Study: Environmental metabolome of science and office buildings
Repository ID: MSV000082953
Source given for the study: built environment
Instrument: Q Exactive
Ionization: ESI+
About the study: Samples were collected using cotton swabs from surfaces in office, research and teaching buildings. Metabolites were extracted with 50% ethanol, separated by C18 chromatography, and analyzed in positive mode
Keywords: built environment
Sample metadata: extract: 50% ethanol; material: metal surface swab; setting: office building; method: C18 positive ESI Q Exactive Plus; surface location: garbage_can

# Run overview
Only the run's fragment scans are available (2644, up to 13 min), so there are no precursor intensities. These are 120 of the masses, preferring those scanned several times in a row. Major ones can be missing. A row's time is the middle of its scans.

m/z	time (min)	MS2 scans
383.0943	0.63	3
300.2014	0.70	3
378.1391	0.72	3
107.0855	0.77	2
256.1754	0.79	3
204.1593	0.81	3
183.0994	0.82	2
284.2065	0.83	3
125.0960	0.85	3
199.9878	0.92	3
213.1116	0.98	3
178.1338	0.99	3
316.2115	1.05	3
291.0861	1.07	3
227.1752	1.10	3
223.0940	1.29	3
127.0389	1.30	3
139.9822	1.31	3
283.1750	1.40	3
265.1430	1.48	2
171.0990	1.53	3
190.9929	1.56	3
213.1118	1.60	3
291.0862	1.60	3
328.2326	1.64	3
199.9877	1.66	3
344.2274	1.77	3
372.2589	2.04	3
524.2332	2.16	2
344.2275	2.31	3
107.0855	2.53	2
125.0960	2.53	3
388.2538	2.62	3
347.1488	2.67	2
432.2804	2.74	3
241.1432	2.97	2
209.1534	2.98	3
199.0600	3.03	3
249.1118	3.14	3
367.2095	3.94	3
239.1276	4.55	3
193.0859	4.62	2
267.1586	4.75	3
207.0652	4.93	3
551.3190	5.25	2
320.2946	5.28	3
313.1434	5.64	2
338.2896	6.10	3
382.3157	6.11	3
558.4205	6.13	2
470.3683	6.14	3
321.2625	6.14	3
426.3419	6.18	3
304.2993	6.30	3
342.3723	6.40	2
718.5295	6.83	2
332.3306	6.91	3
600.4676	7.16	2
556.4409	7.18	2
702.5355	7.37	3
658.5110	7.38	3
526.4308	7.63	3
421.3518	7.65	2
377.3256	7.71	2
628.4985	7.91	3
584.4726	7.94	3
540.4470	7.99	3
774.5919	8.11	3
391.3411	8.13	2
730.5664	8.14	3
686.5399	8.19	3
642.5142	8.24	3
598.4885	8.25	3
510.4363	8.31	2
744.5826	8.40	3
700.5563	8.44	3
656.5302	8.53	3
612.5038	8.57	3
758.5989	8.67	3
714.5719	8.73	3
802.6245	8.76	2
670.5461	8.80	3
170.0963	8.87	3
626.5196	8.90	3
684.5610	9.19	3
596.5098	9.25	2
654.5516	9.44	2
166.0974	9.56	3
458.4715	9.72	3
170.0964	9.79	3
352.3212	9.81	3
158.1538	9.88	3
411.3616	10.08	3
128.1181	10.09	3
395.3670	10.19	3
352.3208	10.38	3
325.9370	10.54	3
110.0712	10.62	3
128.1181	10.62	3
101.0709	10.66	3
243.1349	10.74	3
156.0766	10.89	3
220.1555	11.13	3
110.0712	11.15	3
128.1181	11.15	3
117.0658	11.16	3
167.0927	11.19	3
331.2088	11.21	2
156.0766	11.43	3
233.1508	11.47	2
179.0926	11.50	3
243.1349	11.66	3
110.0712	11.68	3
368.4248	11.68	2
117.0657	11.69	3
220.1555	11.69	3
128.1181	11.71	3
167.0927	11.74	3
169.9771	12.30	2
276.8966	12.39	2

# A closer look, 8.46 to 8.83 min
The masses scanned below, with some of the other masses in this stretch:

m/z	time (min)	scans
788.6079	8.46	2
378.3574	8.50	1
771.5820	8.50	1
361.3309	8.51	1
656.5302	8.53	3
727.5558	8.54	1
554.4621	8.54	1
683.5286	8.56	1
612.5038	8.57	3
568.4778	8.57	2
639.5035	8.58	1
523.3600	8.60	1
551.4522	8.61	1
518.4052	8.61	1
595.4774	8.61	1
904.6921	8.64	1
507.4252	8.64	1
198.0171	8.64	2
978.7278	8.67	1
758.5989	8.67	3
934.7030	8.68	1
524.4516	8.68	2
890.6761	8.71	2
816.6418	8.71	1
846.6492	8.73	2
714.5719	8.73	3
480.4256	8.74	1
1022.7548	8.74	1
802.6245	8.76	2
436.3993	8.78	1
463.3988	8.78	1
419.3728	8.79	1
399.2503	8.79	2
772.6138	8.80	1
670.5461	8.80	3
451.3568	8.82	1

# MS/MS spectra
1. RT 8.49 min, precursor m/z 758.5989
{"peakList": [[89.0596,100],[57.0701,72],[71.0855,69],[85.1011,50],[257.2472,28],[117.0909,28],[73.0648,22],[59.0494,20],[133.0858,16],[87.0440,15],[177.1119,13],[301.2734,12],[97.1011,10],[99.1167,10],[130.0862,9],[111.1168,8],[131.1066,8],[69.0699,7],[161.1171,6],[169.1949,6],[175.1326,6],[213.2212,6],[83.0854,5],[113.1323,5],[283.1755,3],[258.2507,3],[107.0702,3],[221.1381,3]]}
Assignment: C39H84NO12+; most likely C39H80O12 as [M+NH4]+. No structure assigned.
Ranked candidates for C39H80O12 [M+NH4]+:
  CCCCCCCCCCCCOCC(C)OCC(C)OCC(C)OCC(C)OCC(C)OCCOCCOCCOCCOCCOCCO, p=0.49
  other, p=0.51
Annotated peaks:
  m/z 57.0701 C4H9+
  m/z 59.0494 C3H7O+
  m/z 69.0699 C5H9+
  m/z 71.0855 C5H11+
  m/z 73.0648 C4H9O+
  m/z 83.0854 C6H11+
  m/z 85.1011 C6H13+
  m/z 87.0440 C4H7O2+
  m/z 89.0596 C4H9O2+
  m/z 97.1011 C7H13+
  m/z 99.1167 C7H15+
  m/z 111.1168 C8H15+
  m/z 113.1323 C8H17+
  m/z 117.0909 C6H13O2+
  m/z 131.1066 C7H15O2+
  m/z 133.0858 C6H13O3+
  m/z 161.1171 C8H17O3+
  m/z 169.1949 C12H25+
  m/z 175.1326 C9H19O3+
  m/z 177.1119 C8H17O4+
  m/z 213.2212 C14H29O+
  m/z 257.2472 C16H33O2+
  m/z 301.2734 C18H37O3+

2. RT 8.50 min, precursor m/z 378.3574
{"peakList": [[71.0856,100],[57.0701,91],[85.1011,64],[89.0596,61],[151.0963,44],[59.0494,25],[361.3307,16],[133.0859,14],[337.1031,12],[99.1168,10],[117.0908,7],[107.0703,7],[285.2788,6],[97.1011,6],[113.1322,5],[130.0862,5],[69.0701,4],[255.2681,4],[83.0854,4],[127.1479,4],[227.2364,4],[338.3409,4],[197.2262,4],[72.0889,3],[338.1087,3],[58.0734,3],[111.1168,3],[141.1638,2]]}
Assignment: Tentatively 2-[2-(2-pentadecoxyethoxy)ethoxy]ethanol, CCCCCCCCCCCCCCCOCCOCCOCCO or a related isomer (C21H44O4, [M+NH4]+). Likely class: Organooxygen compounds.
Ranked candidates for C21H44O4 [M+NH4]+:
  2-[2-(2-pentadecoxyethoxy)ethoxy]ethanol, CCCCCCCCCCCCCCCOCCOCCOCCO, p=0.29
  other, p=0.71
Annotated peaks:
  m/z 57.0701 C4H9+
  m/z 59.0494 C3H7O+
  m/z 69.0701 C5H9+
  m/z 71.0856 C5H11+
  m/z 85.1011 C6H13+
  m/z 97.1011 C7H13+
  m/z 99.1168 C7H15+
  m/z 107.0703 C4H11O3+
  m/z 113.1322 C8H17+
  m/z 117.0908 C6H13O2+
  m/z 151.0963 C6H15O4+
  m/z 285.2788 C18H37O2+
  m/z 361.3307 C21H45O4+ (loss of NH3)

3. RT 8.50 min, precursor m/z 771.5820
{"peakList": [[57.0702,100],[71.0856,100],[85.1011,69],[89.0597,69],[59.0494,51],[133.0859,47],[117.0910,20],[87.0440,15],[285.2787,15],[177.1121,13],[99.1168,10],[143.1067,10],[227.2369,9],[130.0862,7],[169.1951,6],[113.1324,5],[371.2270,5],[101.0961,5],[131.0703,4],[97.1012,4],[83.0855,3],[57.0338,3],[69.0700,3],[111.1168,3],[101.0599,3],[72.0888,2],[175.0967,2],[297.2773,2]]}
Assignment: Composition C40H83O13+; not identified further.
Annotated peaks:
  m/z 57.0702 C4H9+
  m/z 59.0494 C3H7O+
  m/z 71.0856 C5H11+
  m/z 85.1011 C6H13+
  m/z 87.0440 C4H7O2+
  m/z 89.0597 C4H9O2+
  m/z 99.1168 C7H15+
  m/z 101.0961 C6H13O+
  m/z 113.1324 C8H17+
  m/z 117.0910 C6H13O2+
  m/z 133.0859 C6H13O3+
  m/z 143.1067 C8H15O2+
  m/z 169.1951 C12H25+
  m/z 177.1121 C8H17O4+
  m/z 227.2369 C15H31O+
  m/z 285.2787 C18H37O2+
  m/z 371.2270 C16H35O9+

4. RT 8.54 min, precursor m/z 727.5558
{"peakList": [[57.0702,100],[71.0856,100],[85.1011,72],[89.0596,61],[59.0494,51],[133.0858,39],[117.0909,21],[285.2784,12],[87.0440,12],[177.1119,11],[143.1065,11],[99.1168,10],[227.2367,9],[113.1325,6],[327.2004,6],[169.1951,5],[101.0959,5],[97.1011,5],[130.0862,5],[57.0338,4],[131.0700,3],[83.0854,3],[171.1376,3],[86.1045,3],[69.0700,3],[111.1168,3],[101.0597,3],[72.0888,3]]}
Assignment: Composition C38H79O12+; not identified further. Another ion of the same compound would help confirm this.
Annotated peaks:
  m/z 57.0702 C4H9+
  m/z 59.0494 C3H7O+
  m/z 71.0856 C5H11+
  m/z 85.1011 C6H13+
  m/z 87.0440 C4H7O2+
  m/z 89.0596 C4H9O2+
  m/z 97.1011 C7H13+
  m/z 99.1168 C7H15+
  m/z 101.0959 C6H13O+
  m/z 113.1325 C8H17+
  m/z 117.0909 C6H13O2+
  m/z 133.0858 C6H13O3+
  m/z 143.1065 C8H15O2+
  m/z 169.1951 C12H25+
  m/z 177.1119 C8H17O4+
  m/z 227.2367 C15H31O+
  m/z 285.2784 C18H37O2+
  m/z 327.2004 C14H31O8+

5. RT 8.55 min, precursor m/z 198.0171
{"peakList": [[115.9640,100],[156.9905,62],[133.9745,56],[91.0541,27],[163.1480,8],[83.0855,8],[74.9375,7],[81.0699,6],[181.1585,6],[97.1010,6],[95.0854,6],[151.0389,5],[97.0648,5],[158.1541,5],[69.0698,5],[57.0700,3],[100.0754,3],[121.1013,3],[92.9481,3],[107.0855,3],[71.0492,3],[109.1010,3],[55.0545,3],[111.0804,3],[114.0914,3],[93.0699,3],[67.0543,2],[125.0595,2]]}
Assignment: Unassigned.

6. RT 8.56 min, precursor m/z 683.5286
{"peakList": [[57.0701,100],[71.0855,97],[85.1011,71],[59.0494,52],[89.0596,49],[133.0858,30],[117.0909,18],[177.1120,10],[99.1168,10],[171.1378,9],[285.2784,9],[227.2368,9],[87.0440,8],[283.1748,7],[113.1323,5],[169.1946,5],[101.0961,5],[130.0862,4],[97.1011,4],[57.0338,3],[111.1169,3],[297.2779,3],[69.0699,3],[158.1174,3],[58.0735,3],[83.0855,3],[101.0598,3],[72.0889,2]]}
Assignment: Composition C36H75O11+; not identified further. Likely class: Organooxygen compounds.
Annotated peaks:
  m/z 57.0701 C4H9+
  m/z 59.0494 C3H7O+
  m/z 71.0855 C5H11+
  m/z 85.1011 C6H13+
  m/z 87.0440 C4H7O2+
  m/z 89.0596 C4H9O2+
  m/z 97.1011 C7H13+
  m/z 99.1168 C7H15+
  m/z 101.0961 C6H13O+
  m/z 113.1323 C8H17+
  m/z 117.0909 C6H13O2+
  m/z 133.0858 C6H13O3+
  m/z 169.1946 C12H25+
  m/z 171.1378 C10H19O2+
  m/z 177.1120 C8H17O4+
  m/z 227.2368 C15H31O+
  m/z 283.1748 C12H27O7+
  m/z 285.2784 C18H37O2+

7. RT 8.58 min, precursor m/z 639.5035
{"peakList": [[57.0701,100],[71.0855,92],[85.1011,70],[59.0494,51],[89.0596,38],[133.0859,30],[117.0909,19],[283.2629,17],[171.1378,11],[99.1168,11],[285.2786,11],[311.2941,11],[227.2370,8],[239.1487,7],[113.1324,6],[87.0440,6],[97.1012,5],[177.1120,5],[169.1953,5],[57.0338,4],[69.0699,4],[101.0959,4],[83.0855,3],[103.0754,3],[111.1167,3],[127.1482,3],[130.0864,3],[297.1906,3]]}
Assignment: Composition C34H71O10+; not identified further. Likely class: Organooxygen compounds.
Annotated peaks:
  m/z 57.0338 C3H5O+
  m/z 57.0701 C4H9+
  m/z 59.0494 C3H7O+
  m/z 71.0855 C5H11+
  m/z 85.1011 C6H13+
  m/z 87.0440 C4H7O2+
  m/z 97.1012 C7H13+
  m/z 99.1168 C7H15+
  m/z 113.1324 C8H17+
  m/z 117.0909 C6H13O2+
  m/z 169.1953 C12H25+
  m/z 171.1378 C10H19O2+
  m/z 227.2370 C15H31O+
  m/z 239.1487 C10H23O6+
  m/z 283.2629 C18H35O2+
  m/z 285.2786 C18H37O2+
  m/z 311.2941 C20H39O2+

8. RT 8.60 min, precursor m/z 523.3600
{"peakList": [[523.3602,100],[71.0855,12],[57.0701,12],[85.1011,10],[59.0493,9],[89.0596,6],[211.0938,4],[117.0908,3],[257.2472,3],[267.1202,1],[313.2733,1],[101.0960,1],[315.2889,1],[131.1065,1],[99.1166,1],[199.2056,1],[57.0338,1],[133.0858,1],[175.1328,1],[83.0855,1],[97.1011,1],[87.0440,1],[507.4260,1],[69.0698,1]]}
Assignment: Ion formula probably C28H52NaO7+. A better scan would help confirm this.
Annotated peaks:
  m/z 57.0338 C3H5O+
  m/z 57.0701 C4H9+
  m/z 59.0493 C3H7O+
  m/z 69.0698 C5H9+
  m/z 71.0855 C5H11+
  m/z 83.0855 C6H11+
  m/z 85.1011 C6H13+
  m/z 87.0440 C4H7O2+
  m/z 97.1011 C7H13+
  m/z 99.1166 C7H15+
  m/z 101.0960 C6H13O+
  m/z 117.0908 C6H13O2+
  m/z 131.1065 C7H15O2+
  m/z 175.1328 C9H19O3+
  m/z 199.2056 C13H27O+
  m/z 211.0938 C9H16NaO4+
  m/z 257.2472 C16H33O2+
  m/z 267.1202 C12H20NaO5+
  m/z 313.2733 C19H37O3+
  m/z 315.2889 C19H39O3+
  m/z 523.3602 C28H52NaO7+ (precursor)

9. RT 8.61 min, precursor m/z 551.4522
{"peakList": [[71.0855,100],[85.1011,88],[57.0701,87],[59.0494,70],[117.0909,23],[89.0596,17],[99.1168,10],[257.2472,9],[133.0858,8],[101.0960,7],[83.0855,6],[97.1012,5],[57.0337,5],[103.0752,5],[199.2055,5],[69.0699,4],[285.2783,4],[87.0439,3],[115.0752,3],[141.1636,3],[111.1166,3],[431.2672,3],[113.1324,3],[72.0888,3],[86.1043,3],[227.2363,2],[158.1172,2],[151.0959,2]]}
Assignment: Ion formula probably C30H63O8+. Likely class: Organooxygen compounds. A better scan would help confirm this.
Ranked candidates for C30H62O8 [M+H]+:
  CCCCCCCCCCCCCOCC(C)OCC(C)OCC(C)OCCOCCOCCOCCO, p=0.15
  CCCCCCCCCCCCOCC(C)OCC(C)OCC(C)OCC(C)OCCOCCOCCO, p=0.09
  CCCCCCCCCCCCCCOCC(C)OCC(C)OCCOCCOCCOCCOCCO, p=0.06
  CCCCCCCCCCCCCCCOCC(C)OCCOCCOCCOCCOCCOCCO, p=0.03
  CCCCCCCCCCCCCCCCOCCOCCOCCOCCOCCOCCOCCO, p=0.03
  other, p=0.64
Annotated peaks:
  m/z 57.0337 C3H5O+
  m/z 57.0701 C4H9+
  m/z 59.0494 C3H7O+
  m/z 71.0855 C5H11+
  m/z 83.0855 C6H11+
  m/z 85.1011 C6H13+
  m/z 97.1012 C7H13+
  m/z 99.1168 C7H15+
  m/z 101.0960 C6H13O+
  m/z 103.0752 C5H11O2+
  m/z 117.0909 C6H13O2+
  m/z 199.2055 C13H27O+
  m/z 257.2472 C16H33O2+

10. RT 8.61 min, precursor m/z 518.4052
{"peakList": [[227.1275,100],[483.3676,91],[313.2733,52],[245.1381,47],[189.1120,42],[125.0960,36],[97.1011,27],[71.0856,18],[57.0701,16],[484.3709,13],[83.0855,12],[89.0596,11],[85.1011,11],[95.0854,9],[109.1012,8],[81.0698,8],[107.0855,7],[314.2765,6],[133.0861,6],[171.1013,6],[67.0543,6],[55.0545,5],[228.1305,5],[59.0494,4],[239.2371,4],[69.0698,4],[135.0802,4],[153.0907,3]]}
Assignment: Ion formula probably C28H56NO7+.
Annotated peaks:
  m/z 55.0545 C4H7+
  m/z 57.0701 C4H9+
  m/z 59.0494 C3H7O+
  m/z 67.0543 C5H7+
  m/z 71.0856 C5H11+
  m/z 81.0698 C6H9+
  m/z 83.0855 C6H11+
  m/z 85.1011 C6H13+
  m/z 95.0854 C7H11+
  m/z 97.1011 C7H13+
  m/z 107.0855 C8H11+
  m/z 109.1012 C8H13+
  m/z 125.0960 C8H13O+
  m/z 171.1013 C9H15O3+
  m/z 189.1120 C9H17O4+
  m/z 227.1275 C12H19O4+
  m/z 239.2371 C16H31O+
  m/z 245.1381 C12H21O5+
  m/z 313.2733 C19H37O3+
  m/z 483.3676 C28H51O6+ (loss of H2O + NH3)

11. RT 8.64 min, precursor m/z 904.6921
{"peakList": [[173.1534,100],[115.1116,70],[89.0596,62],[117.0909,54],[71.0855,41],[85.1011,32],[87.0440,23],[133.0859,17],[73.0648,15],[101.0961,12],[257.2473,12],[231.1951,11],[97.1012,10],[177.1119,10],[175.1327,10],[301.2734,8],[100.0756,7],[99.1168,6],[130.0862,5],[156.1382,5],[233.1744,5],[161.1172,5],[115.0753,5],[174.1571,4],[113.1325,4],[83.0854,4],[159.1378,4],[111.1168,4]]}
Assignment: Ion formula probably C46H98NO15+.
Ranked candidates for C46H94O15 [M+NH4]+:
  CCCCOCC(C)OCC(C)OCC(C)OCC(C)OCC(C)OCC(C)OCC(C)OCC(C)OCC(C)OCC(C)OCC(C)OCC(C)OCC(C)OCC(C)O, p=0.43
  CCCCOC(C)COC(C)COC(C)COC(C)COC(C)COC(C)COC(C)COC(C)COC(C)COC(C)COC(C)COC(C)COC(C)COC(C)CO, p=0.09
  other, p=0.48
Annotated peaks:
  m/z 71.0855 C5H11+
  m/z 73.0648 C4H9O+
  m/z 83.0854 C6H11+
  m/z 85.1011 C6H13+
  m/z 87.0440 C4H7O2+
  m/z 89.0596 C4H9O2+
  m/z 97.1012 C7H13+
  m/z 99.1168 C7H15+
  m/z 101.0961 C6H13O+
  m/z 111.1168 C8H15+
  m/z 113.1325 C8H17+
  m/z 115.0753 C6H11O2+
  m/z 115.1116 C7H15O+
  m/z 117.0909 C6H13O2+
  m/z 133.0859 C6H13O3+
  m/z 156.1382 C9H18NO+
  m/z 159.1378 C9H19O2+
  m/z 161.1172 C8H17O3+
  m/z 173.1534 C10H21O2+
  m/z 175.1327 C9H19O3+
  m/z 177.1119 C8H17O4+
  m/z 231.1951 C13H27O3+
  m/z 233.1744 C12H25O4+
  m/z 257.2473 C16H33O2+
  m/z 301.2734 C18H37O3+

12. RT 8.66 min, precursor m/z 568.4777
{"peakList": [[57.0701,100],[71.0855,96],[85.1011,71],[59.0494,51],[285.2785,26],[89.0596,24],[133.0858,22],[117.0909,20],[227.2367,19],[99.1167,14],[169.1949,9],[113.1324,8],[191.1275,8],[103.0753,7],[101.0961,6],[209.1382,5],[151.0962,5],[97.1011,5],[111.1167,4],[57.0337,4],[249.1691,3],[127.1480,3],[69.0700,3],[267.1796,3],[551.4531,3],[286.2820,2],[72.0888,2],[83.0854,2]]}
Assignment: Tentatively CCCCCCCCCCCCOCC(C)OCC(C)OCC(C)OCC(C)OCCOCCOCCO or a related isomer (C30H62O8, [M+NH4]+). Likely class: Organooxygen compounds.
Ranked candidates for C30H62O8 [M+NH4]+:
  CCCCCCCCCCCCOCC(C)OCC(C)OCC(C)OCC(C)OCCOCCOCCO, p=0.22
  CCCCCCCCCCCCCOCC(C)OCC(C)OCC(C)OCCOCCOCCOCCO, p=0.14
  other, p=0.64
Annotated peaks:
  m/z 57.0701 C4H9+
  m/z 59.0494 C3H7O+
  m/z 71.0855 C5H11+
  m/z 85.1011 C6H13+
  m/z 97.1011 C7H13+
  m/z 99.1167 C7H15+
  m/z 101.0961 C6H13O+
  m/z 103.0753 C5H11O2+
  m/z 111.1167 C8H15+
  m/z 113.1324 C8H17+
  m/z 117.0909 C6H13O2+
  m/z 151.0962 C6H15O4+
  m/z 169.1949 C12H25+
  m/z 191.1275 C9H19O4+
  m/z 209.1382 C9H21O5+
  m/z 227.2367 C15H31O+
  m/z 285.2785 C18H37O2+

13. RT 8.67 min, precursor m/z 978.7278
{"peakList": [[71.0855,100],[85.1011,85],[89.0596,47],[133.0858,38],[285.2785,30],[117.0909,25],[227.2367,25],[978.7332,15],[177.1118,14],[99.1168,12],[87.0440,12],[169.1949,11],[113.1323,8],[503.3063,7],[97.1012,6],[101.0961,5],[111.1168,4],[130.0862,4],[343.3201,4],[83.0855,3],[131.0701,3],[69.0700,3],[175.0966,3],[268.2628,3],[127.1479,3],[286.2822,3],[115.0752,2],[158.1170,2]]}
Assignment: By mass alone: 169.1949 C12H25+, 133.0858 C6H13O3+, 117.0909 C6H13O2+, 113.1323 C8H17+, 101.0961 C6H13O+, 99.1168 C7H15+, 97.1012 C7H13+, 89.0596 C4H9O2+, 87.0440 C4H7O2+, 85.1011 C6H13+, 71.0855 C5H11+. Commonly read as 133.0858 (polyethylene glycol unit), 89.0596 (polyethylene glycol unit), though other structures fit.

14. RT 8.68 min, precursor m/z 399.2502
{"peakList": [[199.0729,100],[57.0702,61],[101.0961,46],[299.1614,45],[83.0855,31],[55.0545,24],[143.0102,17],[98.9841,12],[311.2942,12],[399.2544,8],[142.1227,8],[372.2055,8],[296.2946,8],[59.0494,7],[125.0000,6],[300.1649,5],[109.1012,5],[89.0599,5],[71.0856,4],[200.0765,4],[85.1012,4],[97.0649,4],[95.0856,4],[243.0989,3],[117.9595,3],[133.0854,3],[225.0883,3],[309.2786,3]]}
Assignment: Likely Tri(butoxyethyl)phosphate, CCCCOCCOP(=O)(OCCOCCCC)OCCOCCCC (C18H39O7P, [M+H]+). Likely class: Organic phosphoric acids and derivatives.
Ranked candidates for C18H39O7P [M+H]+:
  Tri(butoxyethyl)phosphate, CCCCOCCOP(=O)(OCCOCCCC)OCCOCCCC, p=0.79
  other, p=0.21
Annotated peaks:
  m/z 55.0545 C4H7+
  m/z 57.0702 C4H9+ from *CCCC
  m/z 59.0494 C3H7O+
  m/z 71.0856 C5H11+
  m/z 83.0855 C6H11+
  m/z 89.0599 C4H9O2+
  m/z 98.9841 H4O4P+
  m/z 101.0961 C6H13O+ from *CCOCCCC
  m/z 109.1012 C8H13+
  m/z 125.0000 C2H6O4P+
  m/z 143.0102 C2H8O5P+
  m/z 199.0729 C6H16O5P+
  m/z 299.1614 C12H28O6P+ from *OP(=O)(OCCOCCCC)OCCOCCCC
  m/z 399.2544 C18H40O7P+ (precursor)

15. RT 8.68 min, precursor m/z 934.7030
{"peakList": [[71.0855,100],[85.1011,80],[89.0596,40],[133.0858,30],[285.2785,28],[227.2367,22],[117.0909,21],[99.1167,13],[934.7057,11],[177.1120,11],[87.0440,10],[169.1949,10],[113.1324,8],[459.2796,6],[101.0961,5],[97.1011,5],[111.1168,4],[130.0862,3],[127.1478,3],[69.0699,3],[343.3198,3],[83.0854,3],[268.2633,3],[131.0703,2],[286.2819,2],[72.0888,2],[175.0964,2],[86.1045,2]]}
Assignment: C47H100NO16+; most likely C47H96O16 as [M+NH4]+. No structure assigned.
Annotated peaks:
  m/z 71.0855 C5H11+
  m/z 85.1011 C6H13+
  m/z 87.0440 C4H7O2+
  m/z 89.0596 C4H9O2+
  m/z 97.1011 C7H13+
  m/z 99.1167 C7H15+
  m/z 101.0961 C6H13O+
  m/z 113.1324 C8H17+
  m/z 117.0909 C6H13O2+
  m/z 133.0858 C6H13O3+
  m/z 169.1949 C12H25+
  m/z 177.1120 C8H17O4+
  m/z 227.2367 C15H31O+
  m/z 285.2785 C18H37O2+
  m/z 459.2796 C20H43O11+
  m/z 934.7057 C47H100NO16+ (precursor)

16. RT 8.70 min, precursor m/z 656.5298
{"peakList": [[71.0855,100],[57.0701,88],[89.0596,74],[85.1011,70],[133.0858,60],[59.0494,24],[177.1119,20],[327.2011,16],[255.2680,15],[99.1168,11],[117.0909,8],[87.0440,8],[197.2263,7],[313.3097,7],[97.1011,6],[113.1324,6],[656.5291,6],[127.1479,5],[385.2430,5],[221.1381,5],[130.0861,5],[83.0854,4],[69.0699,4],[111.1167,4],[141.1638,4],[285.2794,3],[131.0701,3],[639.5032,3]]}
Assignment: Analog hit: Polidocanol | CCCCCCCCCCCCOCCOCCOCCOCCOCCOCCOCCOCCOCCO | [M+NH4]+ | delta +56.0626 | +C4H8. That gives C34H70O10 ([M+NH4]+). Most simply C4H8 more (longer chain), position undetermined. Treat the relationship as a lead only.
Annotated peaks:
  m/z 57.0701 C4H9+
  m/z 69.0699 C5H9+
  m/z 71.0855 C5H11+
  m/z 83.0854 C6H11+
  m/z 85.1011 C6H13+
  m/z 87.0440 C4H7O2+
  m/z 97.1011 C7H13+
  m/z 99.1168 C7H15+
  m/z 111.1167 C8H15+
  m/z 113.1324 C8H17+
  m/z 117.0909 C6H13O2+
  m/z 127.1479 C9H19+
  m/z 131.0701 C6H11O3+
  m/z 141.1638 C10H21+
  m/z 313.3097 C20H41O2+
  m/z 327.2011 C14H31O8+
  m/z 639.5032 C34H71O10+ (loss of NH3)
  m/z 656.5291 C34H74NO10+ (precursor)

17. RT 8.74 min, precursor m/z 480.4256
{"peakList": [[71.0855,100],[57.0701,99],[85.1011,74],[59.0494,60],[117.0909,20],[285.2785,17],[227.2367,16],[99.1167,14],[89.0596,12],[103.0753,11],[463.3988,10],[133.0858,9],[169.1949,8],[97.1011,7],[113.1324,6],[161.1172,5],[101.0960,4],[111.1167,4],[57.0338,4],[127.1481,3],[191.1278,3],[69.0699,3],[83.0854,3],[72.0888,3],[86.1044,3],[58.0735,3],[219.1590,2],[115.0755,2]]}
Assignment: C26H58NO6+; most likely C26H54O6 as [M+NH4]+. No structure assigned.
Ranked candidates for C26H54O6 [M+NH4]+:
  CCCCCCCCCCCCOCC(C)OCC(C)OCC(C)OCC(C)OCCO (in silico), p=0.06
  CCCCCCCCCCCOCC(C)OCC(C)OCC(C)OCC(C)OCC(C)O (in silico), p=0.05
  other, p=0.89
Annotated peaks:
  m/z 57.0701 C4H9+
  m/z 59.0494 C3H7O+
  m/z 71.0855 C5H11+
  m/z 85.1011 C6H13+
  m/z 97.1011 C7H13+
  m/z 99.1167 C7H15+
  m/z 101.0960 C6H13O+
  m/z 103.0753 C5H11O2+
  m/z 113.1324 C8H17+
  m/z 117.0909 C6H13O2+
  m/z 161.1172 C8H17O3+
  m/z 169.1949 C12H25+
  m/z 227.2367 C15H31O+
  m/z 463.3988 C26H55O6+ (loss of NH3)

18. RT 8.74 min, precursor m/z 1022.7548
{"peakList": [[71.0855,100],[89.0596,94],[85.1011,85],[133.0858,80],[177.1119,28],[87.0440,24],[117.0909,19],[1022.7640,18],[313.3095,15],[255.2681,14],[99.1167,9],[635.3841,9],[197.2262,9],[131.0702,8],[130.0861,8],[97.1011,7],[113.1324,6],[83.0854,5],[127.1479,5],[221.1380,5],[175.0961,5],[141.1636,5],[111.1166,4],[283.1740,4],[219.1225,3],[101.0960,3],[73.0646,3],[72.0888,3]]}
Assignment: Ion formula probably C51H108NO18+. The call may need more than this one scan.
Annotated peaks:
  m/z 71.0855 C5H11+
  m/z 83.0854 C6H11+
  m/z 85.1011 C6H13+
  m/z 87.0440 C4H7O2+
  m/z 89.0596 C4H9O2+
  m/z 97.1011 C7H13+
  m/z 99.1167 C7H15+
  m/z 111.1166 C8H15+
  m/z 113.1324 C8H17+
  m/z 117.0909 C6H13O2+
  m/z 127.1479 C9H19+
  m/z 131.0702 C6H11O3+
  m/z 133.0858 C6H13O3+
  m/z 141.1636 C10H21+
  m/z 175.0961 C8H15O4+
  m/z 177.1119 C8H17O4+
  m/z 197.2262 C14H29+
  m/z 221.1380 C10H21O5+
  m/z 255.2681 C17H35O+
  m/z 313.3095 C20H41O2+
  m/z 635.3841 C28H59O15+
  m/z 1022.7640 C51H108NO18+ (precursor)

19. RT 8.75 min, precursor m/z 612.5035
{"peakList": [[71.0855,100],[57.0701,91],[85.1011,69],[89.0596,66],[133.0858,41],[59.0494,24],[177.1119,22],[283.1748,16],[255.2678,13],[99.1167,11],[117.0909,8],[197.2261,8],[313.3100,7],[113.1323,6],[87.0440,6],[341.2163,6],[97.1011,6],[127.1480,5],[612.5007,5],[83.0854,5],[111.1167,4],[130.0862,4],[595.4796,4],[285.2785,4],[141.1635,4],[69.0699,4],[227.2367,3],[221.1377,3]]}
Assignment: Tentatively CCCCCCCCCCCCOCC(C)OCC(C)OCC(C)OCC(C)OCCOCCOCCOCCO or a related isomer (C32H66O9, [M+NH4]+).
Annotated peaks:
  m/z 57.0701 C4H9+
  m/z 59.0494 C3H7O+
  m/z 71.0855 C5H11+
  m/z 83.0854 C6H11+
  m/z 85.1011 C6H13+
  m/z 87.0440 C4H7O2+
  m/z 97.1011 C7H13+
  m/z 99.1167 C7H15+
  m/z 111.1167 C8H15+
  m/z 113.1323 C8H17+
  m/z 117.0909 C6H13O2+
  m/z 127.1480 C9H19+
  m/z 197.2261 C14H29+
  m/z 255.2678 C17H35O+
  m/z 283.1748 C12H27O7+
  m/z 313.3100 C20H41O2+
  m/z 341.2163 C15H33O8+
  m/z 612.5007 C32H70NO9+ (precursor)

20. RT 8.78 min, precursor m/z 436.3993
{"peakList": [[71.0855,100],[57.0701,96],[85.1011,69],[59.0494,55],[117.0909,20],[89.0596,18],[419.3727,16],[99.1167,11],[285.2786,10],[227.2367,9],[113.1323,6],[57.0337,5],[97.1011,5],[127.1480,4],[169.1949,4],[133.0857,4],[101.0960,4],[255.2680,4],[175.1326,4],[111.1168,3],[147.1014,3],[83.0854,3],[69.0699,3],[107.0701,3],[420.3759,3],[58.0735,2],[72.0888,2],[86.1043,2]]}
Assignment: Tentatively CCCCCCCCCCCCOCC(C)OCC(C)OCC(C)OCC(C)O or a related isomer (C24H50O5, [M+NH4]+). Likely class: Organooxygen compounds.
Annotated peaks:
  m/z 57.0337 C3H5O+
  m/z 57.0701 C4H9+
  m/z 59.0494 C3H7O+
  m/z 71.0855 C5H11+
  m/z 85.1011 C6H13+
  m/z 97.1011 C7H13+
  m/z 99.1167 C7H15+
  m/z 113.1323 C8H17+
  m/z 117.0909 C6H13O2+
  m/z 127.1480 C9H19+
  m/z 169.1949 C12H25+
  m/z 227.2367 C15H31O+
  m/z 419.3727 C24H51O5+ (loss of NH3)

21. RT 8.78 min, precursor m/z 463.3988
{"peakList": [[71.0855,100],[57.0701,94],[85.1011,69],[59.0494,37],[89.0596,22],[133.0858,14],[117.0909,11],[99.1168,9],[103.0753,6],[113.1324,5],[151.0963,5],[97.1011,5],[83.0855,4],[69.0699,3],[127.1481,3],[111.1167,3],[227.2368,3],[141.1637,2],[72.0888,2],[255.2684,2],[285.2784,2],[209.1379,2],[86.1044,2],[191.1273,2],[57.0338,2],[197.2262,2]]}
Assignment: Comes out with scan 17, and the two masses fit one molecule, C26H54O6, as [M+NH4]+ there and [M+H]+ here. So this ion is probably C26H55O6+.
Ranked candidates for C26H54O6 [M+H]+:
  CCCCCCCCCCCCCOCC(C)OCC(C)OCC(C)OCCOCCO, p=0.40
  other, p=0.60
Annotated peaks:
  m/z 57.0701 C4H9+
  m/z 59.0494 C3H7O+
  m/z 71.0855 C5H11+
  m/z 83.0855 C6H11+
  m/z 85.1011 C6H13+
  m/z 97.1011 C7H13+
  m/z 99.1168 C7H15+
  m/z 103.0753 C5H11O2+
  m/z 113.1324 C8H17+
  m/z 117.0909 C6H13O2+
  m/z 151.0963 C6H15O4+

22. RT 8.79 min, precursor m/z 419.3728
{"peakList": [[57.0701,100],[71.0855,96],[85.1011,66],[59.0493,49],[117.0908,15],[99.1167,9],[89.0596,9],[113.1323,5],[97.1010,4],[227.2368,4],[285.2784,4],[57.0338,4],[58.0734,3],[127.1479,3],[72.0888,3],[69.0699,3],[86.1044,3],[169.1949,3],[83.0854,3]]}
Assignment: Elutes with scan 20, and together they fit one molecule, C24H50O5, as [M+NH4]+ there and [M+H]+ here. Tentatively CCCCCCCCCCCCOCC(C)OCC(C)OCC(C)OCC(C)O or a related isomer (C24H50O5, [M+H]+). Likely class: Organooxygen compounds.
Annotated peaks:
  m/z 57.0701 C4H9+
  m/z 59.0493 C3H7O+
  m/z 71.0855 C5H11+
  m/z 85.1011 C6H13+
  m/z 99.1167 C7H15+
  m/z 113.1323 C8H17+
  m/z 117.0908 C6H13O2+

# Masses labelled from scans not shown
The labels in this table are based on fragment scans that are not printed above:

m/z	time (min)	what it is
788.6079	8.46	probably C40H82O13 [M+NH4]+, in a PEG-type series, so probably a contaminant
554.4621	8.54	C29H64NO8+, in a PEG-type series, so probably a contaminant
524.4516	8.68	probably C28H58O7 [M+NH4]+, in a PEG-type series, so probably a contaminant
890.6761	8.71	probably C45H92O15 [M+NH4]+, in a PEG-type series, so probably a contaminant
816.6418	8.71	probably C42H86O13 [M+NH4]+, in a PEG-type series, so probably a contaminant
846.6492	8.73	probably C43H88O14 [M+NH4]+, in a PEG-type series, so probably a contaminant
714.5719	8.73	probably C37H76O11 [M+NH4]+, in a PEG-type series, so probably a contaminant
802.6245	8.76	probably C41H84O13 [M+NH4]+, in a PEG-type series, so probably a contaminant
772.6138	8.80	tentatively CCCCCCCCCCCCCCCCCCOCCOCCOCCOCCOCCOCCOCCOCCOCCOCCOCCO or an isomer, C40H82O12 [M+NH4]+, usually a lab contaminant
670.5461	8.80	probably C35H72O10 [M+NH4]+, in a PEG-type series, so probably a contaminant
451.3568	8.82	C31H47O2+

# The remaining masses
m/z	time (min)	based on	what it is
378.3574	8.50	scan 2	tentatively 2-[2-(2-pentadecoxyethoxy)ethoxy]ethanol or an isomer, C21H44O4 [M+NH4]+, usually a lab contaminant
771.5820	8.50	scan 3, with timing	probably [M+H]+ of the molecule that gives 788.6079 (C40H82O13), in a PEG-type series, so probably a contaminant
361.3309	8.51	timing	probably [M+H]+ of the molecule that gives 378.3574 (tentatively 2-[2-(2-pentadecoxyethoxy)ethoxy]ethanol or an isomer), usually a lab contaminant
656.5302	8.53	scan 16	probably C34H70O10 [M+NH4]+, in a PEG-type series, so probably a contaminant
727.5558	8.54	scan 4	probably C38H79O12+, in a PEG-type series, so probably a contaminant
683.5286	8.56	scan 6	C36H75O11+, in a PEG-type series, so probably a contaminant
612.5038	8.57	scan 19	tentatively CCCCCCCCCCCCOCC(C)OCC(C)OCC(C)OCC(C)OCCOCCOCCOCCO or an isomer, C32H66O9 [M+NH4]+, usually a lab contaminant
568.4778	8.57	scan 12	tentatively CCCCCCCCCCCCOCC(C)OCC(C)OCC(C)OCC(C)OCCOCCOCCO or an isomer, C30H62O8 [M+NH4]+, usually a lab contaminant
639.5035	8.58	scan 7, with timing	probably [M+H]+ of the molecule that gives 656.5302 (C34H70O10), in a PEG-type series, so probably a contaminant
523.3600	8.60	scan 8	tentatively C28H52NaO7+
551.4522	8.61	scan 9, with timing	probably [M+H]+ of the molecule that gives 568.4778 (C30H62O8), usually a lab contaminant
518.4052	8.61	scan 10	tentatively C28H56NO7+
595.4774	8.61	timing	probably [M+H]+ of the molecule that gives 612.5038 (C32H66O9), usually a lab contaminant
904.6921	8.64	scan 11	tentatively C46H98NO15+, in a PEG-type series, so probably a contaminant
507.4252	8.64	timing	probably [M+H]+ of the molecule that gives 524.4516 (C28H58O7), in a PEG-type series, so probably a contaminant
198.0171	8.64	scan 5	unassigned
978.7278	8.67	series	probably an ethoxylated polymer, one of a series 44.026 Da apart in neutral mass
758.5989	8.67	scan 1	probably C39H80O12 [M+NH4]+, in a PEG-type series, so probably a contaminant
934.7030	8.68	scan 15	probably C47H96O16 [M+NH4]+, in a PEG-type series, so probably a contaminant
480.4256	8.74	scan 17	probably C26H54O6 [M+NH4]+, in a PEG-type series, so probably a contaminant
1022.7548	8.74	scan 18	tentatively C51H108NO18+, in a PEG-type series, so probably a contaminant
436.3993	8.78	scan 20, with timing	probably [M+NH4]+ of the molecule that gives 419.3728 (tentatively CCCCCCCCCCCCOCC(C)OCC(C)OCC(C)OCC(C)O or an isomer), usually a lab contaminant
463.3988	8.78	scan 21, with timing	probably [M+H]+ of the molecule that gives 480.4256 (C26H54O6), in a PEG-type series, so probably a contaminant
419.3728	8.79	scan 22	tentatively CCCCCCCCCCCCOCC(C)OCC(C)OCC(C)OCC(C)O or an isomer, C24H50O5 [M+H]+, usually a lab contaminant
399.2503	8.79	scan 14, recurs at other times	likely Tri(butoxyethyl)phosphate, C18H39O7P [M+H]+, usually a lab contaminant (perhaps background, or a peak's tail)

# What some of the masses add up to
- At 8.46 min, 2 masses probably come from one molecule, C40H82O13, in a PEG-type series, so probably a contaminant: 788.6079 [M+NH4]+ and 771.5820 [M+H]+.
- At 8.50 min, 2 masses probably come from one molecule, tentatively 2-[2-(2-pentadecoxyethoxy)ethoxy]ethanol or an isomer (C21H44O4), usually a lab contaminant: 378.3574 [M+NH4]+ and 361.3309 [M+H]+.
- At 8.53 min, 2 masses probably come from one molecule, C34H70O10, in a PEG-type series, so probably a contaminant: 656.5302 [M+NH4]+ and 639.5035 [M+H]+.
- At 8.57 min, 2 masses probably come from one molecule, tentatively CCCCCCCCCCCCOCC(C)OCC(C)OCC(C)OCC(C)OCCOCCOCCOCCO or an isomer (C32H66O9), usually a lab contaminant: 612.5038 [M+NH4]+ and 595.4774 [M+H]+.
- At 8.57 min, 2 masses probably come from one molecule, tentatively CCCCCCCCCCCCOCC(C)OCC(C)OCC(C)OCC(C)OCCOCCOCCO or an isomer (C30H62O8), usually a lab contaminant: 568.4778 [M+NH4]+ and 551.4522 [M+H]+.
- At 8.68 min, 2 masses probably come from one molecule, C28H58O7, in a PEG-type series, so probably a contaminant: 524.4516 [M+NH4]+ and 507.4252 [M+H]+.
- At 8.74 min, 2 masses probably come from one molecule, C26H54O6, in a PEG-type series, so probably a contaminant: 480.4256 [M+NH4]+ and 463.3988 [M+H]+.
- At 8.79 min, 2 masses probably come from one molecule, tentatively CCCCCCCCCCCCOCC(C)OCC(C)OCC(C)OCC(C)O or an isomer (C24H50O5), usually a lab contaminant: 419.3728 [M+H]+ and 436.3993 [M+NH4]+.